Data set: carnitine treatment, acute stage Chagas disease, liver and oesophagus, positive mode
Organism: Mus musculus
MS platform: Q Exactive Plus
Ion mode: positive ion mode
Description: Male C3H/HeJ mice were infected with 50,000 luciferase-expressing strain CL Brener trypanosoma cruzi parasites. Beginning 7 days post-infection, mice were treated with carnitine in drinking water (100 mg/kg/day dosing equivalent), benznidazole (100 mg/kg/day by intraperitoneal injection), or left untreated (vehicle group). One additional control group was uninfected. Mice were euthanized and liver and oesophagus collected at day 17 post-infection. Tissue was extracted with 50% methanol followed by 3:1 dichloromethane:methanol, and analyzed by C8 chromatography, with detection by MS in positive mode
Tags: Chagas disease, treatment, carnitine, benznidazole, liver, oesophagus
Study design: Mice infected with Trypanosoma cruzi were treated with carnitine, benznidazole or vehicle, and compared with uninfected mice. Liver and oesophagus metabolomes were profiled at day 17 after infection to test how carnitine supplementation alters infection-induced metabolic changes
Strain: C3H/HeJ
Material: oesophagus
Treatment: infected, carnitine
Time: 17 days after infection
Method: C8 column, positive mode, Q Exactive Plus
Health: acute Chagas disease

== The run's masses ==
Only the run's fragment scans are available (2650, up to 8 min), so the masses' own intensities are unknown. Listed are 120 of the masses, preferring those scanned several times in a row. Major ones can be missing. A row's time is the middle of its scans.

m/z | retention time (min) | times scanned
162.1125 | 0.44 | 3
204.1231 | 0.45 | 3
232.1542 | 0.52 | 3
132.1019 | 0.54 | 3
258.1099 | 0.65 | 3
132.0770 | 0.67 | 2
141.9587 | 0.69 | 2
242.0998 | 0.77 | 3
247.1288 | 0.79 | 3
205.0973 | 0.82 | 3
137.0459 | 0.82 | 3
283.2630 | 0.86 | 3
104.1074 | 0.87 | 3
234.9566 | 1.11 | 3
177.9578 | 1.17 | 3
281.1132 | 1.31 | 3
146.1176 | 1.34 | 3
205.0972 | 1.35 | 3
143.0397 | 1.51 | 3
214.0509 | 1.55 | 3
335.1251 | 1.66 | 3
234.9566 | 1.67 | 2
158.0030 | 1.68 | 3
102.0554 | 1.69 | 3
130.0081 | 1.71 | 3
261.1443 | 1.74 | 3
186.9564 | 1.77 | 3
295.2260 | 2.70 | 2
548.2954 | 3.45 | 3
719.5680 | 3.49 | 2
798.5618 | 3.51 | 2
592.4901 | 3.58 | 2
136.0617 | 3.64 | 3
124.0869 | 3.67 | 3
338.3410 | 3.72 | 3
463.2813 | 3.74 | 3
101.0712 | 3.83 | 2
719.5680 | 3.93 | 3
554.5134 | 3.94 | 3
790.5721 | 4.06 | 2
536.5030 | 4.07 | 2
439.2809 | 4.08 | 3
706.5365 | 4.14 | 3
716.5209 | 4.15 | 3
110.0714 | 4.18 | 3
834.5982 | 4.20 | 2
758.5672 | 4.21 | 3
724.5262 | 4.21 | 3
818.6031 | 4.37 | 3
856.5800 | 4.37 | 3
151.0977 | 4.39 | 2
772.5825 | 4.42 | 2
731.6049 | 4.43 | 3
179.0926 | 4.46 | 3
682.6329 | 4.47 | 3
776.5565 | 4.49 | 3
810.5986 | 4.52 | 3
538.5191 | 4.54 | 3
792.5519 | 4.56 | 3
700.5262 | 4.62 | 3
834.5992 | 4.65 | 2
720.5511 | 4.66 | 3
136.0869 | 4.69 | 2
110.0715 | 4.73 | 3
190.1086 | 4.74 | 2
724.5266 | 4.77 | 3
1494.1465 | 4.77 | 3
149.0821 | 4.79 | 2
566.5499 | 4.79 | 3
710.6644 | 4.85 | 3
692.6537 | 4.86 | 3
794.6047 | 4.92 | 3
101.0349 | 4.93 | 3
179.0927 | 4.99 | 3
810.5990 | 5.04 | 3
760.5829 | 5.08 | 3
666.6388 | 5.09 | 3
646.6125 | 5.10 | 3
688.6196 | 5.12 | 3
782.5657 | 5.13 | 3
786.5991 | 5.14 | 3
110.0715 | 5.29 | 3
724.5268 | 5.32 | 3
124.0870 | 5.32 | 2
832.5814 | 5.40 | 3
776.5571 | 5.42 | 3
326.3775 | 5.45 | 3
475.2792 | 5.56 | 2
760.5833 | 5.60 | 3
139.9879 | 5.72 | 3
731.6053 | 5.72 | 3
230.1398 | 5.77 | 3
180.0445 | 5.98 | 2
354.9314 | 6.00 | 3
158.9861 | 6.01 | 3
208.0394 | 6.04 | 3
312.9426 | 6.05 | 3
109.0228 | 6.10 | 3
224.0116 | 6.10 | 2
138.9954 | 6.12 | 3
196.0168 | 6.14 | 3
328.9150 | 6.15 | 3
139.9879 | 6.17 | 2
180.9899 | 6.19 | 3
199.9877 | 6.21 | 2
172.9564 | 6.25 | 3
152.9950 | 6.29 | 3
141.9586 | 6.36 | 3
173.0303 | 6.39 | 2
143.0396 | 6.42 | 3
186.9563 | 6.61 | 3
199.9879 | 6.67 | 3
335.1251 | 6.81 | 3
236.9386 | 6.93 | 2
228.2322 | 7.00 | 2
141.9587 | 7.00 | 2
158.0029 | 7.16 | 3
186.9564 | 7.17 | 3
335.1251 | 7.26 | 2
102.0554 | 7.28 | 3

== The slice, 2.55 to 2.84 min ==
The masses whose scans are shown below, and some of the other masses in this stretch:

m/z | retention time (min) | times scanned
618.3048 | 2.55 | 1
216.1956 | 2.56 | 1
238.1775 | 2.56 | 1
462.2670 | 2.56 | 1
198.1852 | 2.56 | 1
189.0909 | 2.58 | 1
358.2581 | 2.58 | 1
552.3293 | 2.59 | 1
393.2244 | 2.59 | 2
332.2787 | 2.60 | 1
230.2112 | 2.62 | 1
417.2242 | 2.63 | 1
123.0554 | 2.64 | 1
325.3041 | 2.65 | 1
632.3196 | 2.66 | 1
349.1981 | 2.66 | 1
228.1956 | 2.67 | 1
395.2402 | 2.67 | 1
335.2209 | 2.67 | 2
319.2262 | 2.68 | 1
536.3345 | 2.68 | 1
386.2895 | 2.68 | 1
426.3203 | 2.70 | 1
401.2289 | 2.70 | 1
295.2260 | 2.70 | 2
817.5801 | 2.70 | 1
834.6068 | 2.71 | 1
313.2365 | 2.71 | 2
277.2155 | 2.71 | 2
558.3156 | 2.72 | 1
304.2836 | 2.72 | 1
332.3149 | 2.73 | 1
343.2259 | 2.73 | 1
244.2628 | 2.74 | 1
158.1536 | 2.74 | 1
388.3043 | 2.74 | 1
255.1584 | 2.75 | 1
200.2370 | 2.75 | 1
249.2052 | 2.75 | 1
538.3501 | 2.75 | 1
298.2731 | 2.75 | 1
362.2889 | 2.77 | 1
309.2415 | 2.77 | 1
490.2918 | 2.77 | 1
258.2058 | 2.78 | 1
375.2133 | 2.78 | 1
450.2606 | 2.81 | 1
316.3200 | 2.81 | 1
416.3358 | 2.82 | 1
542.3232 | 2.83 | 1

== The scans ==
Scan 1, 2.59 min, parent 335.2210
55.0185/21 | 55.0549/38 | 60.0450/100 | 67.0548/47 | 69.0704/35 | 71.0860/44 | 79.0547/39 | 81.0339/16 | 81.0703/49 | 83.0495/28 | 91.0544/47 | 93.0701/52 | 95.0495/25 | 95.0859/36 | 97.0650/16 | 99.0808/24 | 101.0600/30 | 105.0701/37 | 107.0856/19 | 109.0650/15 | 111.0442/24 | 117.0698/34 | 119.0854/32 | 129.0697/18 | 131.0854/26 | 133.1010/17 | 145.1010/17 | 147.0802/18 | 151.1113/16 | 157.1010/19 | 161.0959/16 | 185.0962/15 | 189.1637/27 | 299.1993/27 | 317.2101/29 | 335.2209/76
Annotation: Ion formula C20H31O4+; adduct and structure open. (p = 1.00).
Peaks: m/z 335.2209 C20H31O4+ (precursor); m/z 317.2101 C20H29O3+; m/z 189.1637 C14H21+; m/z 161.0959 C11H13O+; m/z 157.1010 C12H13+; m/z 151.1113 C10H15O+; m/z 147.0802 C10H11O+; m/z 145.1010 C11H13+; m/z 133.1010 C10H13+; m/z 131.0854 C10H11+; m/z 129.0697 C10H9+; m/z 119.0854 C9H11+; m/z 117.0698 C9H9+; m/z 111.0442 C6H7O2+; m/z 109.0650 C7H9O+; m/z 107.0856 C8H11+; m/z 105.0701 C8H9+; m/z 101.0600 C5H9O2+; m/z 99.0808 C6H11O+; m/z 97.0650 C6H9O+; m/z 95.0859 C7H11+; m/z 95.0495 C6H7O+; m/z 93.0701 C7H9+; m/z 91.0544 C7H7+; m/z 83.0495 C5H7O+; m/z 81.0703 C6H9+; m/z 81.0339 C5H5O+; m/z 79.0547 C6H7+; m/z 71.0860 C5H11+; m/z 69.0704 C5H9+; m/z 67.0548 C5H7+; m/z 55.0549 C4H7+; m/z 55.0185 C3H3O+

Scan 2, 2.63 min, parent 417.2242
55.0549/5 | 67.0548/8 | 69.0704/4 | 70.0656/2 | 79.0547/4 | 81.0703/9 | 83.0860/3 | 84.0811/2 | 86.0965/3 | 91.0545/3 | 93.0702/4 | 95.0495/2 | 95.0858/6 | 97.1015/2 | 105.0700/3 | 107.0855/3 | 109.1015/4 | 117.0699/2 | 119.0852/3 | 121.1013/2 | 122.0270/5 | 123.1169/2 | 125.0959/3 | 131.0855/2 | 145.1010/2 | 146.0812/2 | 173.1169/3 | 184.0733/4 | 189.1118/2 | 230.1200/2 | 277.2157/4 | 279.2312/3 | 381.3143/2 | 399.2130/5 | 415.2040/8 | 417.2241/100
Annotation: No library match. Formula: undetermined. By mass alone: 146.0812 C6H12NO3+, 145.1010 C11H13+, 131.0855 C10H11+, 123.1169 C9H15+, 121.1013 C9H13+, 119.0852 C9H11+, 117.0699 C9H9+, 109.1015 C8H13+, 107.0855 C8H11+, 105.0700 C8H9+, 97.1015 C7H13+, 95.0858 C7H11+, 95.0495 C6H7O+, 93.0702 C7H9+, 91.0545 C7H7+, 86.0965 C5H12N+, 84.0811 C5H10N+, 83.0860 C6H11+, 81.0703 C6H9+, 79.0547 C6H7+, 70.0656 C4H8N+, 69.0704 C5H9+, 67.0548 C5H7+, 55.0549 C4H7+. Often a marker: 91.0545 (benzyl or tropylium), 84.0811 (lysine or pipecolate immonium), 70.0656 (proline immonium); isomers are possible.

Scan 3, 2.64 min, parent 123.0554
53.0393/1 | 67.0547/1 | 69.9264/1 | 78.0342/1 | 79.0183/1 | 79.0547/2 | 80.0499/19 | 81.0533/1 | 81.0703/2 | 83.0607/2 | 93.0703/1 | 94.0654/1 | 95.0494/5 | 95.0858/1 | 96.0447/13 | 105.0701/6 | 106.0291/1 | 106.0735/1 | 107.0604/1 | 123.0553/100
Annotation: Tentatively Nicotinamide, NC(=O)c1cccnc1 or a related isomer (C6H6N2O, [M+H]+). (p = 0.66). Class: Pyridines and derivatives.
Peaks: m/z 123.0553 C6H7N2O+ (precursor); m/z 106.0291 C6H4NO+; m/z 96.0447 C5H6NO+; m/z 80.0499 C5H6N+; m/z 79.0183 C5H3O+; m/z 78.0342 C5H4N+; m/z 67.0547 C5H7+
Possible structures for C6H6N2O [M+H]+ (probability): Nicotinamide, NC(=O)c1cccnc1, p=0.44; none of these, p=0.56

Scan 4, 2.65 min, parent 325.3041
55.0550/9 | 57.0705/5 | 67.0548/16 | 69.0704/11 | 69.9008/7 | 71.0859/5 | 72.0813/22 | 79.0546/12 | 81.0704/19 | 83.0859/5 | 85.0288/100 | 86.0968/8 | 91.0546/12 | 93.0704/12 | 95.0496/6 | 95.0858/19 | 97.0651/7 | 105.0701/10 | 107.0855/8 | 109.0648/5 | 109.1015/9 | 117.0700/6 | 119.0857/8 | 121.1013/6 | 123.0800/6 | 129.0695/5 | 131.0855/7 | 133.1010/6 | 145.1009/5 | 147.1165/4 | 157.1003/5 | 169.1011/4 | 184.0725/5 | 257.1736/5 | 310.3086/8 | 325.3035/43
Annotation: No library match. Formula: undetermined. By mass alone: 121.1013 C9H13+, 119.0857 C9H11+, 117.0700 C9H9+, 109.1015 C8H13+, 107.0855 C8H11+, 105.0701 C8H9+, 97.0651 C6H9O+, 95.0858 C7H11+, 95.0496 C6H7O+, 93.0704 C7H9+, 91.0546 C7H7+, 86.0968 C5H12N+, 85.0288 C4H5O2+, 83.0859 C6H11+, 81.0704 C6H9+, 79.0546 C6H7+, 72.0813 C4H10N+, 71.0859 C5H11+, 69.0704 C5H9+, 67.0548 C5H7+, 57.0705 C4H9+, 55.0550 C4H7+.

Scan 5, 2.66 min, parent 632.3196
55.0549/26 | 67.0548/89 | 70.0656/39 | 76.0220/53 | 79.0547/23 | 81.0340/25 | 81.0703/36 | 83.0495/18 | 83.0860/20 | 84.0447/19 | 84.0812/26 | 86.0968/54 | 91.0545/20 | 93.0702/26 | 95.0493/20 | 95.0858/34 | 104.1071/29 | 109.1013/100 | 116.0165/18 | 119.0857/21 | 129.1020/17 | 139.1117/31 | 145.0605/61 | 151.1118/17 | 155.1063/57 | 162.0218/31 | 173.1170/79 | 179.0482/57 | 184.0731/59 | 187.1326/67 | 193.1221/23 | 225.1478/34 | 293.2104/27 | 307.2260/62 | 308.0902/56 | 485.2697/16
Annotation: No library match. Formula: undetermined. By mass alone: 145.0605 C5H9N2O3+, 119.0857 C9H11+, 109.1013 C8H13+, 104.1071 C5H14NO+, 95.0858 C7H11+, 93.0702 C7H9+, 91.0545 C7H7+, 86.0968 C5H12N+, 84.0812 C5H10N+, 84.0447 C4H6NO+, 83.0860 C6H11+, 83.0495 C5H7O+, 81.0703 C6H9+, 81.0340 C5H5O+, 79.0547 C6H7+, 70.0656 C4H8N+, 67.0548 C5H7+, 55.0549 C4H7+. Often a marker: 104.1071 (choline), 91.0545 (benzyl or tropylium), 84.0812 (lysine or pipecolate immonium); isomers are possible.

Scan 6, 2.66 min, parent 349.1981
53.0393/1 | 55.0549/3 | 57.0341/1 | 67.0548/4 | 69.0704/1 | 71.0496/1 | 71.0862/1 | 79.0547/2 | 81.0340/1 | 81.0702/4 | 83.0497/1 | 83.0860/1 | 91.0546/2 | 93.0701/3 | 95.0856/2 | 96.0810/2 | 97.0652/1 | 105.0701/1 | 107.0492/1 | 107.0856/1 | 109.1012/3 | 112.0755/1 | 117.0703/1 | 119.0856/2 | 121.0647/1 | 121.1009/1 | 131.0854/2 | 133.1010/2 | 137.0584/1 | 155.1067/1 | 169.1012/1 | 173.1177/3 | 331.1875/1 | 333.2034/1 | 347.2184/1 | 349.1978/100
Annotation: Likely formula C18H30O5 ([M+Na]+, ion C18H30NaO5+). (p = 0.75).
Peaks: m/z 349.1978 C18H30NaO5+ (precursor); m/z 331.1875 C18H28NaO4+; m/z 173.1177 C9H17O3+; m/z 169.1012 C13H13+; m/z 155.1067 C9H15O2+; m/z 137.0584 C6H10NaO2+; m/z 133.1010 C10H13+; m/z 131.0854 C10H11+; m/z 121.1009 C9H13+; m/z 121.0647 C8H9O+; m/z 119.0856 C9H11+; m/z 117.0703 C9H9+; m/z 109.1012 C8H13+; m/z 107.0856 C8H11+; m/z 107.0492 C7H7O+; m/z 105.0701 C8H9+; m/z 97.0652 C6H9O+; m/z 95.0856 C7H11+; m/z 93.0701 C7H9+; m/z 91.0546 C7H7+; m/z 83.0860 C6H11+; m/z 83.0497 C5H7O+; m/z 81.0702 C6H9+; m/z 81.0340 C5H5O+; m/z 79.0547 C6H7+; m/z 71.0862 C5H11+; m/z 71.0496 C4H7O+; m/z 69.0704 C5H9+; m/z 67.0548 C5H7+; m/z 57.0341 C3H5O+; m/z 55.0549 C4H7+; m/z 53.0393 C4H5+

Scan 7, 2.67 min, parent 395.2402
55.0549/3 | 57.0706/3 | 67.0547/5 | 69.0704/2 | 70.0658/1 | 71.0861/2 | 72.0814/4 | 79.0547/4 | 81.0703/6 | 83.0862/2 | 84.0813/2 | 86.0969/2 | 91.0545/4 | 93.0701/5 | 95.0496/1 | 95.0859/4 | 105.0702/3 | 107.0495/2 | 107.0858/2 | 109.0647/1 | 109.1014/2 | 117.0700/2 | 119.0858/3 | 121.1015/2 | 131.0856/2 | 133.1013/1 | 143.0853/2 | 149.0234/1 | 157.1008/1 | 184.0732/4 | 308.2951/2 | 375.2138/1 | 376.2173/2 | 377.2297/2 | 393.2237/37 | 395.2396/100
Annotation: Tentative composition C20H36NaO6+. This ion alone may not settle the call.

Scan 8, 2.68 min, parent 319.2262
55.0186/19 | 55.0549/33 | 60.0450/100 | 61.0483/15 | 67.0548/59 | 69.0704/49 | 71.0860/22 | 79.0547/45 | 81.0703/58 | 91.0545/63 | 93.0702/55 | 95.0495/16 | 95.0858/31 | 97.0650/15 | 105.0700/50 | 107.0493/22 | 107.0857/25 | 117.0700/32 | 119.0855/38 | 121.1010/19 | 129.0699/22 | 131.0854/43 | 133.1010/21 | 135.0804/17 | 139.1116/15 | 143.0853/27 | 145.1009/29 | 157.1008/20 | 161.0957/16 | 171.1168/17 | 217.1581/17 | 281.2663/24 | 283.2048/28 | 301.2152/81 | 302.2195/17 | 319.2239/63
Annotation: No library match. Formula: undetermined. Mass differences fit 2 H2O to 283.2048. By mass alone: 171.1168 C13H15+, 157.1008 C12H13+, 145.1009 C11H13+, 143.0853 C11H11+, 133.1010 C10H13+, 131.0854 C10H11+, 129.0699 C10H9+, 121.1010 C9H13+, 119.0855 C9H11+, 117.0700 C9H9+, 107.0857 C8H11+, 105.0700 C8H9+, 95.0858 C7H11+, 95.0495 C6H7O+, 93.0702 C7H9+, 91.0545 C7H7+, 81.0703 C6H9+, 79.0547 C6H7+, 71.0860 C5H11+, 69.0704 C5H9+, 67.0548 C5H7+, 60.0450 C2H6NO+, 55.0549 C4H7+, 55.0186 C3H3O+. Often a marker: 91.0545 (benzyl or tropylium); isomers are possible.

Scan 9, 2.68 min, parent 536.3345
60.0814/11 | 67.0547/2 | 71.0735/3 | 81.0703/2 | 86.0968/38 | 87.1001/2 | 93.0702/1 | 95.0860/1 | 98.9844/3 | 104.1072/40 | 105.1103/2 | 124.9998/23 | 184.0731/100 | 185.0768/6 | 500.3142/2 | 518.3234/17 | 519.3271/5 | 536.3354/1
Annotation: Likely formula C26H50NO8P ([M+H]+, ion C26H51NO8P+). (p = 0.98).
Peaks: m/z 536.3354 C26H51NO8P+ (precursor); m/z 518.3234 C26H49NO7P+; m/z 184.0731 C5H15NO4P+; m/z 124.9998 C2H6O4P+; m/z 104.1072 C5H14NO+; m/z 86.0968 C5H12N+; m/z 60.0814 C3H10N+

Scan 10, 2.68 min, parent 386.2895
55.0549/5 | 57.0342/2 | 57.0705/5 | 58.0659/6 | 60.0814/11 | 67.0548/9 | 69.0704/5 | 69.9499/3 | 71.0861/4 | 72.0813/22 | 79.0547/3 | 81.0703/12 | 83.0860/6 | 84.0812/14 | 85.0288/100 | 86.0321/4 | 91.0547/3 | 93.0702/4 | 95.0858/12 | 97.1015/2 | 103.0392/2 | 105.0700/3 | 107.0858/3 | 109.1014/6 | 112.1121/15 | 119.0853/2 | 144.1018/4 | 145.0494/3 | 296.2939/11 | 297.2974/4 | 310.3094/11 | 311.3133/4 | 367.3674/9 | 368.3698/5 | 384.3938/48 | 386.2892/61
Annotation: CAR 14:1;O, C21H39NO5, [M+H]+; acylcarnitine by its class-specific fragments.
Peaks: m/z 386.2892 C21H40NO5+ (precursor); m/z 296.2939 C19H38NO+; m/z 112.1121 C7H14N+; m/z 109.1014 C8H13+; m/z 95.0858 C7H11+; m/z 85.0288 C4H5O2+; m/z 84.0812 C5H10N+; m/z 83.0860 C6H11+; m/z 81.0703 C6H9+; m/z 72.0813 C4H10N+; m/z 69.0704 C5H9+; m/z 67.0548 C5H7+; m/z 60.0814 C3H10N+; m/z 58.0659 C3H8N+; m/z 57.0705 C4H9+; m/z 55.0549 C4H7+

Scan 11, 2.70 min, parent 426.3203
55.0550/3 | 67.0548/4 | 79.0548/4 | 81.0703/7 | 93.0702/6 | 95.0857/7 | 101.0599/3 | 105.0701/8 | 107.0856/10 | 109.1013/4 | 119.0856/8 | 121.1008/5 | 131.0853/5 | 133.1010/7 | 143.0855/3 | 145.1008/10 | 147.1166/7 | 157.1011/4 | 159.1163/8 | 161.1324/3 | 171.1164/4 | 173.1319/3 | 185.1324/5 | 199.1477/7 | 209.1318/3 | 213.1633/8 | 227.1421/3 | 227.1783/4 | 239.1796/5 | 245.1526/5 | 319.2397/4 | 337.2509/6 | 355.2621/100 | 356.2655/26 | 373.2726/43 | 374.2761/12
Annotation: [M+NH4]+, C24H40O5, CC(CCC(=O)O)C1CCC2C3C(O)CC4CC(O)CCC4(C)C3CC(O)C12C, cholic acid [level 2].
Peaks: m/z 373.2726 C24H37O3+; m/z 355.2621 C24H35O2+; m/z 227.1421 C16H19O+; m/z 213.1633 C16H21+; m/z 209.1318 C16H17+; m/z 199.1477 C15H19+; m/z 185.1324 C14H17+; m/z 173.1319 C13H17+; m/z 171.1164 C13H15+; m/z 161.1324 C12H17+; m/z 159.1163 C12H15+; m/z 157.1011 C12H13+; m/z 147.1166 C11H15+; m/z 145.1008 C11H13+; m/z 143.0855 C11H11+; m/z 133.1010 C10H13+; m/z 131.0853 C10H11+; m/z 121.1008 C9H13+; m/z 119.0856 C9H11+; m/z 109.1013 C8H13+; m/z 107.0856 C8H11+; m/z 105.0701 C8H9+; m/z 101.0599 C5H9O2+; m/z 95.0857 C7H11+; m/z 93.0702 C7H9+; m/z 81.0703 C6H9+; m/z 79.0548 C6H7+; m/z 67.0548 C5H7+; m/z 55.0550 C4H7+

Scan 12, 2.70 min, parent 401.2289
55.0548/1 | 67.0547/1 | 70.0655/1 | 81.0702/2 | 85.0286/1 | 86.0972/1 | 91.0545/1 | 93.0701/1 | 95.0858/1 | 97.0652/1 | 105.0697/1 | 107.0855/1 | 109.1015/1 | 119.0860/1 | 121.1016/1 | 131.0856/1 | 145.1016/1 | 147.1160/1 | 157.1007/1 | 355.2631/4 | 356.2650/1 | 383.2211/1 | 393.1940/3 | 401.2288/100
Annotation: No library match. Formula: undetermined. Mass differences fit H2O to 383.2211. By mass alone: 157.1007 C12H13+, 145.1016 C11H13+, 131.0856 C10H11+, 121.1016 C9H13+, 119.0860 C9H11+, 109.1015 C8H13+, 107.0855 C8H11+, 105.0697 C8H9+, 97.0652 C6H9O+, 95.0858 C7H11+, 93.0701 C7H9+, 91.0545 C7H7+, 86.0972 C5H12N+, 85.0286 C4H5O2+, 81.0702 C6H9+, 70.0655 C4H8N+, 67.0547 C5H7+, 55.0548 C4H7+. Often a marker: 91.0545 (benzyl or tropylium); isomers are possible.

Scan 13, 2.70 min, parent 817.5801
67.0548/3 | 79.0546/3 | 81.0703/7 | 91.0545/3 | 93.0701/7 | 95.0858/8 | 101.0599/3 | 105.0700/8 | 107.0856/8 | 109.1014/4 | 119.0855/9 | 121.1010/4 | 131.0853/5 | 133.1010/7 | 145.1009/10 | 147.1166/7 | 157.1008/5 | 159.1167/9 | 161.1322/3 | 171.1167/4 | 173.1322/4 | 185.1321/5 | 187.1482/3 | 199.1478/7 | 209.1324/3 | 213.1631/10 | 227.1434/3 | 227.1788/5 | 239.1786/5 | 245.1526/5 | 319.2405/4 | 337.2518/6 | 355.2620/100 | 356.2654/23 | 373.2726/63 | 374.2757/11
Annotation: Appears at about the same time as scan 11, and together they fit one molecule, C24H40O5, as [M+NH4]+ there and [2M+H]+ here. That would make the ion C48H81O10+.
Peaks: m/z 373.2726 C24H37O3+; m/z 355.2620 C24H35O2+; m/z 337.2518 C24H33O+; m/z 239.1786 C18H23+; m/z 227.1788 C17H23+; m/z 213.1631 C16H21+; m/z 199.1478 C15H19+; m/z 185.1321 C14H17+; m/z 171.1167 C13H15+; m/z 159.1167 C12H15+; m/z 157.1008 C12H13+; m/z 147.1166 C11H15+; m/z 145.1009 C11H13+; m/z 133.1010 C10H13+; m/z 131.0853 C10H11+; m/z 119.0855 C9H11+; m/z 107.0856 C8H11+; m/z 105.0700 C8H9+; m/z 95.0858 C7H11+; m/z 93.0701 C7H9+; m/z 81.0703 C6H9+

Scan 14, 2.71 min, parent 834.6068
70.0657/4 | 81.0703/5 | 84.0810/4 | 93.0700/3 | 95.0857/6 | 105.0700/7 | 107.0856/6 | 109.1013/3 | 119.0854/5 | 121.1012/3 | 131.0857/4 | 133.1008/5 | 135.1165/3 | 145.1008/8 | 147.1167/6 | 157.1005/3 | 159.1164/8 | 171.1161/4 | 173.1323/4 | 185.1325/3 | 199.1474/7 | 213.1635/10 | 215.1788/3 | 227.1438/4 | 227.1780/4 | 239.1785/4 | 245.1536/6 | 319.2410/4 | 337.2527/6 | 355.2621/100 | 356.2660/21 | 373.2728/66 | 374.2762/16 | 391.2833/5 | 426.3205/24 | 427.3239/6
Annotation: Comes out with scan 11, and together they fit one molecule, C24H40O5, as [M+NH4]+ there and [2M+NH4]+ here. So this ion is probably C48H84NO10+.
Peaks: m/z 426.3205 C24H44NO5+; m/z 391.2833 C24H39O4+; m/z 373.2728 C24H37O3+; m/z 355.2621 C24H35O2+; m/z 337.2527 C24H33O+; m/z 245.1536 C16H21O2+; m/z 213.1635 C16H21+; m/z 199.1474 C15H19+; m/z 159.1164 C12H15+; m/z 147.1167 C11H15+; m/z 145.1008 C11H13+; m/z 133.1008 C10H13+; m/z 119.0854 C9H11+; m/z 107.0856 C8H11+; m/z 105.0700 C8H9+; m/z 95.0857 C7H11+; m/z 81.0703 C6H9+

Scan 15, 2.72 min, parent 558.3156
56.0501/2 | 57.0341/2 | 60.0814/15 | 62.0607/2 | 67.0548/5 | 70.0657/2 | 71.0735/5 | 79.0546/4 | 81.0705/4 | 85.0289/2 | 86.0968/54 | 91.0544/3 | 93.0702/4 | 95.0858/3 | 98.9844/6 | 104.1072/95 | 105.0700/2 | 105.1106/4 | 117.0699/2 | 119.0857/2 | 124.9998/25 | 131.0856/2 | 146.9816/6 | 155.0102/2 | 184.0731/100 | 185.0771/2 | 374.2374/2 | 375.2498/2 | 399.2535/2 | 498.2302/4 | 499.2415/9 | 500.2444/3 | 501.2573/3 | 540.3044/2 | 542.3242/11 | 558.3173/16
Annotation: Elutes with scan 9, and together they fit one molecule, C26H50NO8P, as [M+H]+ there and [M+Na]+ here. Without that clue: Tentatively the lipid LPC 20:5;O (C28H48NO8P, [M+H]+). (p = 0.65).
Peaks: m/z 558.3173 C28H49NO8P+ (precursor); m/z 184.0731 C5H15NO4P+; m/z 124.9998 C2H6O4P+; m/z 104.1072 C5H14NO+; m/z 98.9844 H4O4P+; m/z 93.0702 C7H9+; m/z 86.0968 C5H12N+; m/z 81.0705 C6H9+; m/z 67.0548 C5H7+; m/z 60.0814 C3H10N+

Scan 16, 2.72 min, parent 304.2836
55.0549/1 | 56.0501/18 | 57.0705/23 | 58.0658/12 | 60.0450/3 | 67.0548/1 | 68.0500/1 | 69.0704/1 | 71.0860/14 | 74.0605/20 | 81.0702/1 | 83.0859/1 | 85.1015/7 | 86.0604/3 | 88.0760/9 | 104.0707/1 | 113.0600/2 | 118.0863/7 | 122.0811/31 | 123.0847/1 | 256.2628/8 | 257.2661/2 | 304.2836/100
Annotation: Likely formula C17H37NO3 ([M+H]+, ion C17H38NO3+). (p = 0.83). Class: Organonitrogen compounds.
Peaks: m/z 304.2836 C17H38NO3+ (precursor); m/z 256.2628 C16H34NO+; m/z 122.0811 C4H12NO3+; m/z 118.0863 C5H12NO2+; m/z 113.0600 C6H9O2+; m/z 104.0707 C4H10NO2+; m/z 88.0760 C4H10NO+; m/z 86.0604 C4H8NO+; m/z 85.1015 C6H13+; m/z 74.0605 C3H8NO+; m/z 71.0860 C5H11+; m/z 68.0500 C4H6N+; m/z 60.0450 C2H6NO+; m/z 58.0658 C3H8N+; m/z 57.0705 C4H9+; m/z 56.0501 C3H6N+
Possible structures for C17H37NO3 [M+H]+ (probability): N,N-bis(2-hydroxyethyl)tridecan-1-amine oxide, CCCCCCCCCCCCC[N+]([O-])(CCO)CCO, p=0.49; none of these, p=0.51

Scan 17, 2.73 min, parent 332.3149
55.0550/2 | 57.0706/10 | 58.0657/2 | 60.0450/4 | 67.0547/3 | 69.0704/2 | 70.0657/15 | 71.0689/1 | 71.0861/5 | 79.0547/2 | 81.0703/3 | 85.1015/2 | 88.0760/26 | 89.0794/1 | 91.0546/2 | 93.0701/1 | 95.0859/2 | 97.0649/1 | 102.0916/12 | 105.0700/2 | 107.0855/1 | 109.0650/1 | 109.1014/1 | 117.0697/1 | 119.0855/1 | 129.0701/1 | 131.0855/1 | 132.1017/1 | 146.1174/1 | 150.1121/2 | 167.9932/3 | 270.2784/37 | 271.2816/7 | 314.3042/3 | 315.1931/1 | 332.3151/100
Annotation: Tentative composition C19H42NO3+. (p = 0.75).
Peaks: m/z 332.3151 C19H42NO3+ (precursor); m/z 314.3042 C19H40NO2+; m/z 270.2784 C17H36NO+; m/z 150.1121 C6H16NO3+; m/z 105.0700 C8H9+; m/z 95.0859 C7H11+; m/z 91.0546 C7H7+; m/z 85.1015 C6H13+; m/z 81.0703 C6H9+; m/z 79.0547 C6H7+; m/z 71.0861 C5H11+; m/z 69.0704 C5H9+; m/z 67.0547 C5H7+; m/z 57.0706 C4H9+; m/z 55.0550 C4H7+

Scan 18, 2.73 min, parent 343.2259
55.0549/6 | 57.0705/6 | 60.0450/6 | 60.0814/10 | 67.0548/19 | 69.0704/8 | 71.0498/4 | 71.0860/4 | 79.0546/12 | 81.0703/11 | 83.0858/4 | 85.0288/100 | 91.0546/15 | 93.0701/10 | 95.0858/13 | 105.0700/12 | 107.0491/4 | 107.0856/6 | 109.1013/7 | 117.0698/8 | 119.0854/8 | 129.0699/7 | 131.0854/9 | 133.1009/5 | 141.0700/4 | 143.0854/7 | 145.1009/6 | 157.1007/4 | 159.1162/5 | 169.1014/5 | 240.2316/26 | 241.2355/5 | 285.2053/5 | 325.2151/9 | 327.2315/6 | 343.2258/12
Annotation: Ion formula C22H31O3+; adduct and structure open. (p = 0.99).
Peaks: m/z 343.2258 C22H31O3+ (precursor); m/z 325.2151 C22H29O2+; m/z 169.1014 C13H13+; m/z 159.1162 C12H15+; m/z 157.1007 C12H13+; m/z 145.1009 C11H13+; m/z 143.0854 C11H11+; m/z 133.1009 C10H13+; m/z 131.0854 C10H11+; m/z 129.0699 C10H9+; m/z 119.0854 C9H11+; m/z 117.0698 C9H9+; m/z 109.1013 C8H13+; m/z 107.0856 C8H11+; m/z 105.0700 C8H9+; m/z 95.0858 C7H11+; m/z 93.0701 C7H9+; m/z 91.0546 C7H7+; m/z 85.0288 C4H5O2+; m/z 81.0703 C6H9+; m/z 79.0546 C6H7+; m/z 69.0704 C5H9+; m/z 67.0548 C5H7+; m/z 57.0705 C4H9+; m/z 55.0549 C4H7+

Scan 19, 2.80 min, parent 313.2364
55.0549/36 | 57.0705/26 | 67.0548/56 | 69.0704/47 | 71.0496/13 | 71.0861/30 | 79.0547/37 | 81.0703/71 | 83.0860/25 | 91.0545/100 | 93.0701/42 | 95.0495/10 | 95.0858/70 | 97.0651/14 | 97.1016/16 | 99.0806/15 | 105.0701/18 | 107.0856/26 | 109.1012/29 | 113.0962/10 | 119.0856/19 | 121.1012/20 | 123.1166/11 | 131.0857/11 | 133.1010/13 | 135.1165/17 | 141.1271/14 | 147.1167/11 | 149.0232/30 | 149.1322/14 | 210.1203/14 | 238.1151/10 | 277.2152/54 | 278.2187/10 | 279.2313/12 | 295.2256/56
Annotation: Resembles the [M+H-H2O]+ spectrum of FA 18:2;O (m/z 279.2319); the precursor differs by +H2O2. Ion formula C18H33O4+. Probably two hydroxyls across a double bond; the site is not known. The link is tentative.
Peaks: m/z 295.2256 C18H31O3+; m/z 277.2152 C18H29O2+; m/z 149.1322 C11H17+; m/z 147.1167 C11H15+; m/z 135.1165 C10H15+; m/z 133.1010 C10H13+; m/z 131.0857 C10H11+; m/z 123.1166 C9H15+; m/z 121.1012 C9H13+; m/z 119.0856 C9H11+; m/z 109.1012 C8H13+; m/z 107.0856 C8H11+; m/z 105.0701 C8H9+; m/z 99.0806 C6H11O+; m/z 97.1016 C7H13+; m/z 97.0651 C6H9O+; m/z 95.0858 C7H11+; m/z 93.0701 C7H9+; m/z 91.0545 C7H7+; m/z 83.0860 C6H11+; m/z 81.0703 C6H9+; m/z 79.0547 C6H7+; m/z 71.0861 C5H11+; m/z 69.0704 C5H9+; m/z 67.0548 C5H7+; m/z 57.0705 C4H9+; m/z 55.0549 C4H7+

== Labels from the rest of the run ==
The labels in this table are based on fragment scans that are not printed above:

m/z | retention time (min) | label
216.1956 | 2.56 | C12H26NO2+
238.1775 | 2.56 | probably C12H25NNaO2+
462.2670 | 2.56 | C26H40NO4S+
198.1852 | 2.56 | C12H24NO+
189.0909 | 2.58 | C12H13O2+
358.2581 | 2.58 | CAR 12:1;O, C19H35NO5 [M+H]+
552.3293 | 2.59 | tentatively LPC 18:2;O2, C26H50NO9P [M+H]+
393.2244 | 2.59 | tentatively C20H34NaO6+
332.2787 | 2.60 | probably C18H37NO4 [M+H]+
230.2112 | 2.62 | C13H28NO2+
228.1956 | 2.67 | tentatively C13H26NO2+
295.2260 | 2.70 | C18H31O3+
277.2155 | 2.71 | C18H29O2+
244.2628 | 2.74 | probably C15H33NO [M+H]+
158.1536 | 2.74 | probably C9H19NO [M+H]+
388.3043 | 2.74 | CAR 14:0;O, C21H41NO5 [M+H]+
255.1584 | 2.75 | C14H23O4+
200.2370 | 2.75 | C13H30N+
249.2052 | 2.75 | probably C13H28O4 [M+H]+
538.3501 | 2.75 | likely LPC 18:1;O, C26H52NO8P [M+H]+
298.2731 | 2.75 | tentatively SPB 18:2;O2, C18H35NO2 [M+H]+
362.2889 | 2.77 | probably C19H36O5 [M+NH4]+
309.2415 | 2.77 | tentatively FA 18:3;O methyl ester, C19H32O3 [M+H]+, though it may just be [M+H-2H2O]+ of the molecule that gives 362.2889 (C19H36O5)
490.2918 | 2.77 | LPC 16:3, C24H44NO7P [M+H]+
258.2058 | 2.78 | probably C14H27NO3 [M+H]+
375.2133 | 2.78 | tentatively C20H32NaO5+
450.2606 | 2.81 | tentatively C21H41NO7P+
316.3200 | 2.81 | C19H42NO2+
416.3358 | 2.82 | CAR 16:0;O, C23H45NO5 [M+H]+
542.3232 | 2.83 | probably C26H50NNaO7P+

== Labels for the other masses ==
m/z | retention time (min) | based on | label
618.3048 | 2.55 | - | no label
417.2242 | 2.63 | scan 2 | no label
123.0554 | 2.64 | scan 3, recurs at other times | tentatively Nicotinamide or an isomer, C6H6N2O [M+H]+ (perhaps background, or a peak's tail)
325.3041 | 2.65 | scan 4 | no label
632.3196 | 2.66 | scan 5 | no label
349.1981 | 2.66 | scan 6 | probably C18H30O5 [M+Na]+
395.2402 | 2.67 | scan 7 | tentatively C20H36NaO6+
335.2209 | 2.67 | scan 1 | C20H31O4+
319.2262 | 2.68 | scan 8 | no label
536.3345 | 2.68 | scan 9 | probably C26H50NO8P [M+H]+
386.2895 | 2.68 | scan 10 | CAR 14:1;O, C21H39NO5 [M+H]+
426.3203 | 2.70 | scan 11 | putatively cholic acid, C24H40O5 [M+NH4]+
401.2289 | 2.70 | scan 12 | no label
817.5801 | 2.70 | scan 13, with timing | probably [2M+H]+ of the molecule that gives 426.3203 (putatively cholic acid)
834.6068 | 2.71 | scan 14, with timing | probably [2M+NH4]+ of the molecule that gives 426.3203 (putatively cholic acid)
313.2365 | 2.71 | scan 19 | C18H33O4+
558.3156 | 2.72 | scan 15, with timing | tentatively LPC 20:5;O, C28H48NO8P [M+H]+, though it may just be [M+Na]+ of the molecule that gives 536.3345 (C26H50NO8P)
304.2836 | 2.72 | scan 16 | probably C17H37NO3 [M+H]+
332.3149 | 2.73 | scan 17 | tentatively C19H42NO3+
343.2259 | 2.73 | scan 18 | C22H31O3+

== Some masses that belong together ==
- At 2.70 min, 3 masses probably come from one molecule, putatively cholic acid (C24H40O5): 426.3203 [M+NH4]+, 817.5801 [2M+H]+ and 834.6068 [2M+NH4]+.